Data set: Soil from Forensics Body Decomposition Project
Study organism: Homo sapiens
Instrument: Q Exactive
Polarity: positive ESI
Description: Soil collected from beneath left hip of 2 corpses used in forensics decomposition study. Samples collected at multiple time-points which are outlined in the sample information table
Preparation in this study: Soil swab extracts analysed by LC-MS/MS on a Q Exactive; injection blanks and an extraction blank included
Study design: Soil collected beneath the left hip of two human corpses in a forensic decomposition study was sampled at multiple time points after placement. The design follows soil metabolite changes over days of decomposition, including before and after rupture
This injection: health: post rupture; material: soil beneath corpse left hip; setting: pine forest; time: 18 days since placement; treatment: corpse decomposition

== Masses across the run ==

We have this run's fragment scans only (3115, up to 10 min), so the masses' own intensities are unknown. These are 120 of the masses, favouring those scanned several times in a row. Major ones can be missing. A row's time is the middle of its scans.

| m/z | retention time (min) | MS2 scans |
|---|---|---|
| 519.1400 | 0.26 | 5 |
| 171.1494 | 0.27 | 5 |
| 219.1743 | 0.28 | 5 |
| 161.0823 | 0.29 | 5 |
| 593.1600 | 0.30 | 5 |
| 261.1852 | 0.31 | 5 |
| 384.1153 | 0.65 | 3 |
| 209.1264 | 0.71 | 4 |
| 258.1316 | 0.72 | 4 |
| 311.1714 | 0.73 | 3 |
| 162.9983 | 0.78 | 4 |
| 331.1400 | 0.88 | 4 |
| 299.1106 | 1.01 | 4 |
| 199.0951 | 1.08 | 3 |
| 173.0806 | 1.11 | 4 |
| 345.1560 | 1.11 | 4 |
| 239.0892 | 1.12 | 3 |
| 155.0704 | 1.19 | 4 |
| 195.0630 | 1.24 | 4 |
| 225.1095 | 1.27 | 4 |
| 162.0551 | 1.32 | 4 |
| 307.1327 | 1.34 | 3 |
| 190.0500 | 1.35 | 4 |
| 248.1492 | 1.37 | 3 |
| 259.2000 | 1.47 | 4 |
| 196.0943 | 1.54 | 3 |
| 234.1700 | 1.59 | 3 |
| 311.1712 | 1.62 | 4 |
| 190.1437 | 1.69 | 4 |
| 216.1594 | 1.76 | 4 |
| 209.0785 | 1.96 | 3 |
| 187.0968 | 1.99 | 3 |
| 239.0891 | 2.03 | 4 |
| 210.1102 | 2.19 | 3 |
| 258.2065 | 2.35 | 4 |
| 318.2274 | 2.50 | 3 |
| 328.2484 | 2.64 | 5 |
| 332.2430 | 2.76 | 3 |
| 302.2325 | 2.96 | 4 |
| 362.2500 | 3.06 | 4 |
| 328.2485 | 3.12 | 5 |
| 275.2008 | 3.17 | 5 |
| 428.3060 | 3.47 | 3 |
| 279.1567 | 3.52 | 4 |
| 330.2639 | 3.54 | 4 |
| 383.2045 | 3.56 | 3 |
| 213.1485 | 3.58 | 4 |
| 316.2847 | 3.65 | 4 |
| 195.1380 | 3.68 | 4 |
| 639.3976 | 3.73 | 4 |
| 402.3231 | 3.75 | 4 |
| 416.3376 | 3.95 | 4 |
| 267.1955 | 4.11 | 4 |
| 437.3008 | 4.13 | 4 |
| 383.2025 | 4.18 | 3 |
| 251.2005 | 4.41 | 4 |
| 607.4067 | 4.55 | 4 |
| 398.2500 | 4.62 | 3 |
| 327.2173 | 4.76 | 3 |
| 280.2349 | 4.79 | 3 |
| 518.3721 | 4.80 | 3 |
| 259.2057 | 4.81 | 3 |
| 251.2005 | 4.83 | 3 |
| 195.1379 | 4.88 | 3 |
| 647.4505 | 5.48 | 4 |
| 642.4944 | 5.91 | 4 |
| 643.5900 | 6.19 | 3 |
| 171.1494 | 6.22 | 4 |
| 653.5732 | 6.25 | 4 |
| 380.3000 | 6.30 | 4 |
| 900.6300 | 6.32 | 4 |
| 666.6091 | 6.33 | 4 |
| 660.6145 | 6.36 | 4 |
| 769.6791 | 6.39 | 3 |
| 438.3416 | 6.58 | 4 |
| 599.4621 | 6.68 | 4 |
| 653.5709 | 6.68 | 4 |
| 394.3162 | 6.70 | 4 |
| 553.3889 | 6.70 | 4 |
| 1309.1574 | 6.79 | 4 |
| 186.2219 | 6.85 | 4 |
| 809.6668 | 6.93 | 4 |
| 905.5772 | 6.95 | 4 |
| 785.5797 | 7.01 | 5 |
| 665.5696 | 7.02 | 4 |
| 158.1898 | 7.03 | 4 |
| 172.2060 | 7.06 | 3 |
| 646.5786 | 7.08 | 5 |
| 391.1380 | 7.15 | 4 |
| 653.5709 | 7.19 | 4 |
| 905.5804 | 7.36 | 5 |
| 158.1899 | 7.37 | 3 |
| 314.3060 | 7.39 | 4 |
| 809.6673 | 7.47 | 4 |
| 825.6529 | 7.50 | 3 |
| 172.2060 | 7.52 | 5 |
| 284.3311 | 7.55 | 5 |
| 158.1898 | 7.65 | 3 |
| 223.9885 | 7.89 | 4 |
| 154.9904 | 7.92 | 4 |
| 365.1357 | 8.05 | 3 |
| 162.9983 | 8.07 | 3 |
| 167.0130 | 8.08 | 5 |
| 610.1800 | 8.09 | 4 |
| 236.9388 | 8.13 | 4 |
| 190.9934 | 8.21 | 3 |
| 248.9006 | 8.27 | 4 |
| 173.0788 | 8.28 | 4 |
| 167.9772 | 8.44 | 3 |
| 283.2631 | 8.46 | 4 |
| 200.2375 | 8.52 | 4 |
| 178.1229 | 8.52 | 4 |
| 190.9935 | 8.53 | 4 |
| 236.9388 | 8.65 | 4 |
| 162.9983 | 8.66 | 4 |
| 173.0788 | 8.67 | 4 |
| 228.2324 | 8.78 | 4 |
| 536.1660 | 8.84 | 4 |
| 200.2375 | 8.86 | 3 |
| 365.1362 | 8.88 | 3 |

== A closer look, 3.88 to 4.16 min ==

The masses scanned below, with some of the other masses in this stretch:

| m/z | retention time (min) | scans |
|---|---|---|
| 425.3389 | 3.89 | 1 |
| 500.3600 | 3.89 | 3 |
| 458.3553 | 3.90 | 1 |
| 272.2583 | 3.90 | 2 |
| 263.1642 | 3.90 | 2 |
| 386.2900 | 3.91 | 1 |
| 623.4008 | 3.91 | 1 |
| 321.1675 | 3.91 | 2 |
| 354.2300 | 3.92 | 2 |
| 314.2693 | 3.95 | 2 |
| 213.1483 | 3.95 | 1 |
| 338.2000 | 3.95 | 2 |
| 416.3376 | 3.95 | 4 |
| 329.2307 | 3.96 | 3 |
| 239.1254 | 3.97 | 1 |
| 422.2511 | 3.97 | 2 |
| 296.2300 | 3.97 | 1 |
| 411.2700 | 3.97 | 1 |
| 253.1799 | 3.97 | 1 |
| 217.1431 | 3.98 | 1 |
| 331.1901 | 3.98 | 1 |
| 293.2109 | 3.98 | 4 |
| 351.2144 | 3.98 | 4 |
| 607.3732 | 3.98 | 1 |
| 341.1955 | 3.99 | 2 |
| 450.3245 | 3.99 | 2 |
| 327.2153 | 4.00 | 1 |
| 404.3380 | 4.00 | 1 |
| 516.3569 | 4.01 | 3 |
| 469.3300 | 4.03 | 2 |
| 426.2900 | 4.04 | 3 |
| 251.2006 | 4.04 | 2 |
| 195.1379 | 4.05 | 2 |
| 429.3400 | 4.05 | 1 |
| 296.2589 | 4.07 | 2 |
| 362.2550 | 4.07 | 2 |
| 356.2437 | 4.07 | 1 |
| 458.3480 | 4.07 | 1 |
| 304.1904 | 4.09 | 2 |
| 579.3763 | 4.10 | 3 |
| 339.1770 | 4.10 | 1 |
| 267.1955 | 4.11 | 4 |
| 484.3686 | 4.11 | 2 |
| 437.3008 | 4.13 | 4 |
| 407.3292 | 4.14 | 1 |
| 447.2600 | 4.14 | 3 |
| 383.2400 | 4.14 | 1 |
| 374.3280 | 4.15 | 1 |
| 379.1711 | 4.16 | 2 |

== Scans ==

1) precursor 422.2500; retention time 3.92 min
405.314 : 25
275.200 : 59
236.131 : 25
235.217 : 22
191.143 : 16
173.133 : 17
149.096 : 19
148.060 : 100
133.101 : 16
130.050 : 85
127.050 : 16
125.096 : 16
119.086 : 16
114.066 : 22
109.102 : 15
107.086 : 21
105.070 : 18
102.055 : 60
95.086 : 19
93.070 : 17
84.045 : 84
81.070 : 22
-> By mass alone: 173.133 C13H17+, 149.096 C10H13O+, 130.050 C5H8NO3+, 127.050 C5H7N2O2+, 119.086 C9H11+, 114.066 C4H8N3O+, 109.102 C8H13+, 107.086 C8H11+, 105.070 C8H9+, 102.055 C4H8NO2+, 95.086 C7H11+, 93.070 C7H9+, 84.045 C4H6NO+, 81.070 C6H9+. Commonly read as 84.045 (glutamate or glutamine fragment), though other structures fit. No confident formula. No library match.

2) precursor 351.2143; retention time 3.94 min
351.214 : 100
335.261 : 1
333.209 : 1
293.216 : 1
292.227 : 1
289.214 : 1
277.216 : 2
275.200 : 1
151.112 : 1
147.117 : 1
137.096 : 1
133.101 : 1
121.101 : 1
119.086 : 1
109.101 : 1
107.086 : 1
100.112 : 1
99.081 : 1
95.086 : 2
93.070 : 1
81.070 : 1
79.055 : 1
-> Ion formula probably C18H32NaO5+. Another ion of the same compound would help confirm this. (p = 0.59).
Assigned peaks:
- 79.055: C6H7+
- 81.070: C6H9+
- 93.070: C7H9+
- 95.086: C7H11+
- 99.081: C6H11O+
- 107.086: C8H11+
- 109.101: C8H13+
- 119.086: C9H11+
- 137.096: C9H13O+
- 147.117: C11H15+
- 151.112: C10H15O+
- 275.200: C18H27O2+
- 277.216: C18H29O2+
- 289.214: C17H30NaO2+ (CH2O3 lost)
- 351.214: C18H32NaO5+ precursor

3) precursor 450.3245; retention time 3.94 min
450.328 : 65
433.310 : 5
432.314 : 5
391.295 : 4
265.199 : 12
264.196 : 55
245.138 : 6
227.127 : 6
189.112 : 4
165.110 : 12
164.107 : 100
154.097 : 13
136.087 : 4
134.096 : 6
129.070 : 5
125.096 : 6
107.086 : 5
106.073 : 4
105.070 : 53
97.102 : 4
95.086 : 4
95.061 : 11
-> By mass alone: 154.097 C7H12N3O+, 134.096 C9H12N+, 105.070 C8H9+, 95.061 C5H7N2+. Formula candidates: C25H45N3O2P+ 0.13. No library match.

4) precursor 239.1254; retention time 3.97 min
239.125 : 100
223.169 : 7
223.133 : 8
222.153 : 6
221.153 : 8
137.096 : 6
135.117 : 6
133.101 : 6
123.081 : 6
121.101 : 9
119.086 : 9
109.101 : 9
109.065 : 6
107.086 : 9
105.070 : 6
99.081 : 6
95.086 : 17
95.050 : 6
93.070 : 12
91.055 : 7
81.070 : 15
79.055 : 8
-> By mass alone: 109.101 C8H13+, 99.081 C6H11O+, 95.086 C7H11+, 81.070 C6H9+. No confident formula. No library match.

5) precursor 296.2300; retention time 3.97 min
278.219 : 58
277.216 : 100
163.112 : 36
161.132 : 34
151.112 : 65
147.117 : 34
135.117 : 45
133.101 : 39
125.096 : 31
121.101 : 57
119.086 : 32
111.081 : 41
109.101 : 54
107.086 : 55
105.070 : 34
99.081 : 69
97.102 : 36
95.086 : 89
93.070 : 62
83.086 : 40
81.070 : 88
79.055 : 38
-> Ion formula C18H31O3+; adduct and structure open. The selected precursor is its M+1 isotope peak. (p = 0.95)

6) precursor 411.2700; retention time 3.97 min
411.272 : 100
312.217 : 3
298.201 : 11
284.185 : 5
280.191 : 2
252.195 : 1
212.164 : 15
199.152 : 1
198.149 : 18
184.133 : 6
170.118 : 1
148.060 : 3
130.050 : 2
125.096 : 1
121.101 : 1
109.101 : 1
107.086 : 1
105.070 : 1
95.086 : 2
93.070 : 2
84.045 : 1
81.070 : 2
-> By mass alone: 170.118 C9H16NO2+, 130.050 C5H8NO3+, 109.101 C8H13+, 107.086 C8H11+, 105.070 C8H9+, 95.086 C7H11+, 93.070 C7H9+, 84.045 C4H6NO+, 81.070 C6H9+. Formula candidates: C18H39N2O8+ 0.18. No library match.

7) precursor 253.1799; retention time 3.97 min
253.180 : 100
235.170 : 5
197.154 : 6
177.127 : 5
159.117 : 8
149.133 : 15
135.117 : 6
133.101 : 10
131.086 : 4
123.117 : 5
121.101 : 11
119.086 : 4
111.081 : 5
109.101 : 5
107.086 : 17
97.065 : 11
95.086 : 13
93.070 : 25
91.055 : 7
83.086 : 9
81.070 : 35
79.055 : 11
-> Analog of b-Caryophyllene oxide (C=C1CCC2OC2(C)CCC2C1CC2(C)C); mass difference +31.9898, +O2. So [M+H]+ of C15H24O3. The scaffold is a hypothesis.
Assigned peaks:
- 79.055: C6H7+
- 81.070: C6H9+
- 83.086: C6H11+
- 91.055: C7H7+
- 93.070: C7H9+
- 95.086: C7H11+
- 97.065: C6H9O+
- 107.086: C8H11+
- 109.101: C8H13+
- 111.081: C7H11O+
- 119.086: C9H11+
- 123.117: C9H15+
- 131.086: C10H11+
- 149.133: C11H17+
- 159.117: C12H15+
- 235.170: C15H23O2+ (H2O lost)
- 253.180: C15H25O3+ precursor

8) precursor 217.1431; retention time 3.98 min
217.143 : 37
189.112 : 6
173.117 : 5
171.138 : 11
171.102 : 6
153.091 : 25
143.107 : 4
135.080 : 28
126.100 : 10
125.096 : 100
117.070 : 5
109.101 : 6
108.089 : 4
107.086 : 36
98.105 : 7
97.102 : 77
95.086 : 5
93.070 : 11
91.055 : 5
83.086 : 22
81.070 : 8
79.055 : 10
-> Tentatively azelaic acid monoethyl ester, CCOC(=O)CCCCCCCC(=O)O (C11H20O4, [M+H]+). (p = 0.55).
Structure candidates for C11H20O4 [M+H]+, most likely first:
- azelaic acid monoethyl ester, CCOC(=O)CCCCCCCC(=O)O 0.55
- Undecanedioic acid, O=C(O)CCCCCCCCCC(=O)O 0.03
- not listed 0.42
Assigned peaks:
- 79.055: C6H7+
- 81.070: C6H9+
- 83.086: C6H11+
- 91.055: C7H7+
- 93.070: C7H9+
- 95.086: C7H11+
- 97.102: C7H13+
- 107.086: C8H11+
- 109.101: C8H13+
- 117.070: C9H9+
- 135.080: C9H11O+
- 143.107: C8H15O2+ (C3H6O2 lost)
- 153.091: C9H13O2+
- 171.102: C9H15O3+ (C2H6O lost)
- 171.138: C10H19O2+ (CH2O2 lost)
- 173.117: C9H17O3+ (C2H4O lost)
- 189.112: C9H17O4+ (C2H4 lost)
- 217.143: C11H21O4+ precursor

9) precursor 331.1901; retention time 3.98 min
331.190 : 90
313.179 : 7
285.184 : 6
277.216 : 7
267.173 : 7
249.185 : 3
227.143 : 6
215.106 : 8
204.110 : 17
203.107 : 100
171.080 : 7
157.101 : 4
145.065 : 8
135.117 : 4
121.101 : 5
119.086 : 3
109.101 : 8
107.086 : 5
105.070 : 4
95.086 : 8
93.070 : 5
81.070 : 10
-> Ion formula C20H27O4+; adduct and structure open. (p = 1.00). Likely class: Prenol lipids.
Assigned peaks:
- 81.070: C6H9+
- 93.070: C7H9+
- 95.086: C7H11+
- 107.086: C8H11+
- 109.101: C8H13+
- 145.065: C10H9O+
- 171.080: C12H11O+
- 203.107: C13H15O2+
- 215.106: C14H15O2+
- 227.143: C16H19O+
- 313.179: C20H25O3+ (H2O lost)
- 331.190: C20H27O4+ precursor

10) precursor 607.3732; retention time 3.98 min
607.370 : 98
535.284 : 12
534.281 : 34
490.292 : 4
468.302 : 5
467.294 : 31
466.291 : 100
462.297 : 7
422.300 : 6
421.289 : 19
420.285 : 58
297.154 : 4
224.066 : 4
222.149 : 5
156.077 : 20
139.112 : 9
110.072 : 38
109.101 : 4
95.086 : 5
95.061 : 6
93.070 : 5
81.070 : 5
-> By mass alone: 156.077 C6H10N3O2+, 139.112 C9H15O+, 110.072 C5H8N3+, 95.086 C7H11+, 95.061 C5H7N2+, 93.070 C7H9+, 81.070 C6H9+. Commonly read as 110.072 (histidine immonium), though other structures fit. No confident formula. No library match.

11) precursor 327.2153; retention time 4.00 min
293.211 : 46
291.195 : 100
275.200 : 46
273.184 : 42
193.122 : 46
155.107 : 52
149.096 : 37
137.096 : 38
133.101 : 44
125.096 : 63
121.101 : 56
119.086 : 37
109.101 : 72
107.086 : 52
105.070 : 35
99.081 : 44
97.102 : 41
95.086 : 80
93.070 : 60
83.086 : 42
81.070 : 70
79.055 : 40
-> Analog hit: FA 18:2;O3 | [M+H-H2O]+ | delta +15.9949 | +O. That gives C18H31O5+. The scaffold is a hypothesis.
Assigned peaks:
- 79.055: C6H7+
- 81.070: C6H9+
- 83.086: C6H11+
- 93.070: C7H9+
- 95.086: C7H11+
- 97.102: C7H13+
- 99.081: C6H11O+
- 105.070: C8H9+
- 107.086: C8H11+
- 109.101: C8H13+
- 119.086: C9H11+
- 137.096: C9H13O+
- 149.096: C10H13O+
- 193.122: C12H17O2+
- 291.195: C18H27O3+ (2 H2O lost)

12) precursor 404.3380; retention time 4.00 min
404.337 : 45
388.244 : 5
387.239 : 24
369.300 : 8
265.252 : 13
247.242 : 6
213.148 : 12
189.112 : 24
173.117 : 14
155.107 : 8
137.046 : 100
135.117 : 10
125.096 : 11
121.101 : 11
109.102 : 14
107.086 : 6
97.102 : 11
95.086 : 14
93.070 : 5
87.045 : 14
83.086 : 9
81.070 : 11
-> By mass alone: 137.046 C5H5N4O+, 109.102 C8H13+, 107.086 C8H11+, 97.102 C7H13+, 95.086 C7H11+, 93.070 C7H9+, 87.045 C4H7O2+, 83.086 C6H11+, 81.070 C6H9+. No confident formula. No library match.

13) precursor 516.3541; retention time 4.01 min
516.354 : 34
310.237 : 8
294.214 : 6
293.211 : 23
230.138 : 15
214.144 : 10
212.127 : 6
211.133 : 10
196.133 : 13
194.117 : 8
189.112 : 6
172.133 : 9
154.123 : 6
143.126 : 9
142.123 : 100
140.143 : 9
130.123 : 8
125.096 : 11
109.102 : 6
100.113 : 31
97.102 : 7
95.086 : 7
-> Formula candidates: C27H50NO8+ 0.89. If right, neutral C27H49NO8, [M+H]+. If C27H50NO8+: fragments: 310.237 C18H32NO3+, 293.211 C18H29O3+, 230.138 C11H20NO4+, 214.144 C11H20NO3+, 211.133 C12H19O3+, 196.133 C11H18NO2+, 194.117 C11H16NO2+, 189.112 C9H17O4+, 172.133 C9H18NO2+, 154.123 C9H16NO+, 142.123 C8H16NO+, 140.143 C9H18N+, 130.123 C7H16NO+, 109.102 C8H13+, 100.113 C6H14N+, 97.102 C7H13+, 95.086 C7H11+. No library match.

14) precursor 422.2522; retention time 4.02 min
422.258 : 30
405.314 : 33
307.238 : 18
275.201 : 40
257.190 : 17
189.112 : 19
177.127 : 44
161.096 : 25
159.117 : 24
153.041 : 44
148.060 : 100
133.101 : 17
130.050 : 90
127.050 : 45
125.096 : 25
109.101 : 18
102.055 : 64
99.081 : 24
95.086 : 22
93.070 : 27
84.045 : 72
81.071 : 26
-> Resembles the [M+H]+ spectrum of FA 16:3 amide of glutamic acid (m/z 380.2431); the precursor differs by +C2H2O. Ion C23H36NO6+, neutral C23H35NO6. Treat the relationship as a lead only.
Assigned peaks:
- 81.071: C6H9+
- 84.045: C4H6NO+
- 93.070: C7H9+
- 95.086: C7H11+
- 99.081: C6H11O+
- 102.055: C4H8NO2+
- 109.101: C8H13+
- 130.050: C5H8NO3+
- 148.060: C5H10NO4+
- 159.117: C12H15+
- 161.096: C11H13O+
- 177.127: C12H17O+
- 257.190: C18H25O+
- 275.201: C18H27O2+
- 422.258: C23H36NO6+ precursor

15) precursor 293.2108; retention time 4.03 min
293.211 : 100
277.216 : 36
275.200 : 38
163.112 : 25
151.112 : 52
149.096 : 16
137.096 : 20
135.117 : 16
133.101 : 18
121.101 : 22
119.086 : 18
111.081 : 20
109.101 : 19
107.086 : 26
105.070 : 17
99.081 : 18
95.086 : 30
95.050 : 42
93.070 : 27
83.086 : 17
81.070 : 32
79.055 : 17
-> Ion formula C18H29O3+; adduct and structure open. (p = 1.00). Likely class: Fatty Acyls.
Assigned peaks:
- 79.055: C6H7+
- 81.070: C6H9+
- 83.086: C6H11+
- 93.070: C7H9+
- 95.050: C6H7O+
- 95.086: C7H11+
- 99.081: C6H11O+
- 105.070: C8H9+
- 107.086: C8H11+
- 109.101: C8H13+
- 111.081: C7H11O+
- 119.086: C9H11+
- 137.096: C9H13O+
- 149.096: C10H13O+
- 151.112: C10H15O+
- 163.112: C11H15O+
- 275.200: C18H27O2+ (H2O lost)
- 293.211: C18H29O3+ precursor

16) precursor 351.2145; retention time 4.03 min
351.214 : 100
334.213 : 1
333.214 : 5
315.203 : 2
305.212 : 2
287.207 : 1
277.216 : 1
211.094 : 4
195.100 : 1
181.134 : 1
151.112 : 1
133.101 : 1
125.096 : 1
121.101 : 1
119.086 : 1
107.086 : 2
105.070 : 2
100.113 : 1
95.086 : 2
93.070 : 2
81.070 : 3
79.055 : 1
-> Ion formula probably C18H32NaO5+. Another ion of the same compound would help confirm this. (p = 0.61).
Assigned peaks:
- 79.055: C6H7+
- 81.070: C6H9+
- 93.070: C7H9+
- 95.086: C7H11+
- 105.070: C8H9+
- 107.086: C8H11+
- 119.086: C9H11+
- 151.112: C10H15O+
- 195.100: C9H16NaO3+
- 211.094: C9H16NaO4+
- 277.216: C18H29O2+
- 351.214: C18H32NaO5+ precursor

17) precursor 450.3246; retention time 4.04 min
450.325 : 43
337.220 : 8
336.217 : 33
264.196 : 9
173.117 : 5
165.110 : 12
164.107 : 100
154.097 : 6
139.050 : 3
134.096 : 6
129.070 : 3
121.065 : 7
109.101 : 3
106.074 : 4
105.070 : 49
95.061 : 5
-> By mass alone: 173.117 C9H17O3+, 154.097 C7H12N3O+, 134.096 C9H12N+, 121.065 C8H9O+, 105.070 C8H9+. No confident formula. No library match.

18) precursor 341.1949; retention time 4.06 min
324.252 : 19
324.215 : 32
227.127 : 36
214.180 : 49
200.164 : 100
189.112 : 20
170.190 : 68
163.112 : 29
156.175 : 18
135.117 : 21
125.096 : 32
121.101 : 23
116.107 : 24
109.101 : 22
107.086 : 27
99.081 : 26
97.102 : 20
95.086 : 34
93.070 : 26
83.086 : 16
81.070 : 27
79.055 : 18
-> Ion formula probably C18H29O6+. This scan alone may not settle the call. (p = 0.75).
Assigned peaks:
- 79.055: C6H7+
- 81.070: C6H9+
- 83.086: C6H11+
- 93.070: C7H9+
- 95.086: C7H11+
- 97.102: C7H13+
- 99.081: C6H11O+
- 107.086: C8H11+
- 109.101: C8H13+
- 163.112: C11H15O+
- 189.112: C9H17O4+
- 227.127: C12H19O4+

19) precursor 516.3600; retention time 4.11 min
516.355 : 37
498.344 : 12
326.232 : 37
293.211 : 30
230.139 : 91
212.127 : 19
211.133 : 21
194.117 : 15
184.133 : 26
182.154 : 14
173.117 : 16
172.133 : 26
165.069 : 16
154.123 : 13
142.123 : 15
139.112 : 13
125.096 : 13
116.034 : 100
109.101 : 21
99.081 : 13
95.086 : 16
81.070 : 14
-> By mass alone: 173.117 C9H17O3+, 116.034 C4H6NO3+, 109.101 C8H13+, 99.081 C6H11O+, 95.086 C7H11+, 81.070 C6H9+. No confident formula. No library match.

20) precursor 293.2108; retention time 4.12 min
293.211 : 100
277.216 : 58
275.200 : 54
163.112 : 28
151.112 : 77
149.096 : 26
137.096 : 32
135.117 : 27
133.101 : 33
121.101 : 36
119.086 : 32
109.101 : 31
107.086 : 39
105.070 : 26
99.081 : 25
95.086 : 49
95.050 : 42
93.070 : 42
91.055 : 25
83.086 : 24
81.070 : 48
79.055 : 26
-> Ion formula C18H29O3+; adduct and structure open. (p = 1.00). Likely class: Fatty Acyls.
Assigned peaks:
- 79.055: C6H7+
- 81.070: C6H9+
- 83.086: C6H11+
- 91.055: C7H7+
- 93.070: C7H9+
- 95.050: C6H7O+
- 95.086: C7H11+
- 99.081: C6H11O+
- 105.070: C8H9+
- 107.086: C8H11+
- 109.101: C8H13+
- 119.086: C9H11+
- 137.096: C9H13O+
- 149.096: C10H13O+
- 151.112: C10H15O+
- 163.112: C11H15O+
- 275.200: C18H27O2+ (H2O lost)
- 293.211: C18H29O3+ precursor

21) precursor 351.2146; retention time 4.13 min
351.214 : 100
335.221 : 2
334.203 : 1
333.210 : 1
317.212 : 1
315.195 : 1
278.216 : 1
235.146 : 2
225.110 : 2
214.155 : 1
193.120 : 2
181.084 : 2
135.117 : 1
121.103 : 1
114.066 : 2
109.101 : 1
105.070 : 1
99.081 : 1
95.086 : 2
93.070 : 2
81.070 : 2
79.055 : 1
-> Likely formula C18H32O5 ([M+Na]+, ion C18H32NaO5+). Another ion of the same compound would help confirm this. (p = 0.76).
Assigned peaks:
- 79.055: C6H7+
- 81.070: C6H9+
- 93.070: C7H9+
- 95.086: C7H11+
- 99.081: C6H11O+
- 105.070: C8H9+
- 109.101: C8H13+
- 181.084: C8H14NaO3+
- 193.120: C10H18NaO2+
- 225.110: C10H18NaO4+
- 351.214: C18H32NaO5+ precursor

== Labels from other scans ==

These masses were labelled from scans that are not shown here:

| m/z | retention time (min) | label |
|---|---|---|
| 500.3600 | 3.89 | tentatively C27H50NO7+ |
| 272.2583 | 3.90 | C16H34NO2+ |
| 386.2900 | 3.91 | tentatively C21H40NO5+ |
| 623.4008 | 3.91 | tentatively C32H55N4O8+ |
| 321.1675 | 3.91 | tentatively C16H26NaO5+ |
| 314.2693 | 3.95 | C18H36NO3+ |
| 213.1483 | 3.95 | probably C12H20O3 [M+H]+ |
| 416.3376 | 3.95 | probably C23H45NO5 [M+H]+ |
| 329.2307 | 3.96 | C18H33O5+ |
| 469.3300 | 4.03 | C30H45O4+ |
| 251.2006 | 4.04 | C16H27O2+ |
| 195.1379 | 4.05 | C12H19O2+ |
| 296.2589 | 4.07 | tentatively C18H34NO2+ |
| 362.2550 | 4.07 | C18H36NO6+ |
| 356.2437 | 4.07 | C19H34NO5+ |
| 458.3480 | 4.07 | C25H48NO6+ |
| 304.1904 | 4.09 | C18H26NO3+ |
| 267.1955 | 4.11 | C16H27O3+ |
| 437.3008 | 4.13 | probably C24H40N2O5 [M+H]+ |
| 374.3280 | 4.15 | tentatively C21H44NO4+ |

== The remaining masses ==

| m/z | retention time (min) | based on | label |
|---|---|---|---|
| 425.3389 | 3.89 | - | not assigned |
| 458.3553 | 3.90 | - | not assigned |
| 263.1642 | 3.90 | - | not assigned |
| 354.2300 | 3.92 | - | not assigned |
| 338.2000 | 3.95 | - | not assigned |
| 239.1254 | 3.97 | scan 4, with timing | probably [M+Na]+ of the molecule that gives 217.1431 (tentatively azelaic acid monoethyl ester) |
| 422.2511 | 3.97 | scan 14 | probably C23H35NO6 [M+H]+ |
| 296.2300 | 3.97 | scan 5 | perhaps an isotope peak of C18H31O3+ |
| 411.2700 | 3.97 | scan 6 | not assigned |
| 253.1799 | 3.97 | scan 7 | probably C15H24O3 [M+H]+ |
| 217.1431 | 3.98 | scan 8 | tentatively azelaic acid monoethyl ester, C11H20O4 [M+H]+ |
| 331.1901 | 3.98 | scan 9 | C20H27O4+ |
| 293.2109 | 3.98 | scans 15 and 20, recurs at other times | C18H29O3+ (perhaps background, or a peak's tail) |
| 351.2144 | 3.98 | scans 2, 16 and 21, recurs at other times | probably C18H32O5 [M+Na]+ (perhaps background, or a peak's tail) |
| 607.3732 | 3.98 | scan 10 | not assigned |
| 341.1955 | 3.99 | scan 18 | tentatively C18H29O6+ |
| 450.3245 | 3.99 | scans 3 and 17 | not assigned |
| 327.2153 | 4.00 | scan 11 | C18H31O5+ |
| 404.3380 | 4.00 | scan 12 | not assigned |
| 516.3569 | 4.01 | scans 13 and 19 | not assigned |
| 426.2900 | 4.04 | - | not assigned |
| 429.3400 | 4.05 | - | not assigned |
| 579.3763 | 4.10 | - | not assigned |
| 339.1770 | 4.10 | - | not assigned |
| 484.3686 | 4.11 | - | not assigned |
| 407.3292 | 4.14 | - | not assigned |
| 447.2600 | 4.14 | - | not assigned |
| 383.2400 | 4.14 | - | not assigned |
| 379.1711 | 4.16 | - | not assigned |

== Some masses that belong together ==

- At 3.98 min, 2 masses probably come from one molecule, tentatively azelaic acid monoethyl ester (C11H20O4): 217.1431 [M+H]+ and 239.1254 [M+Na]+.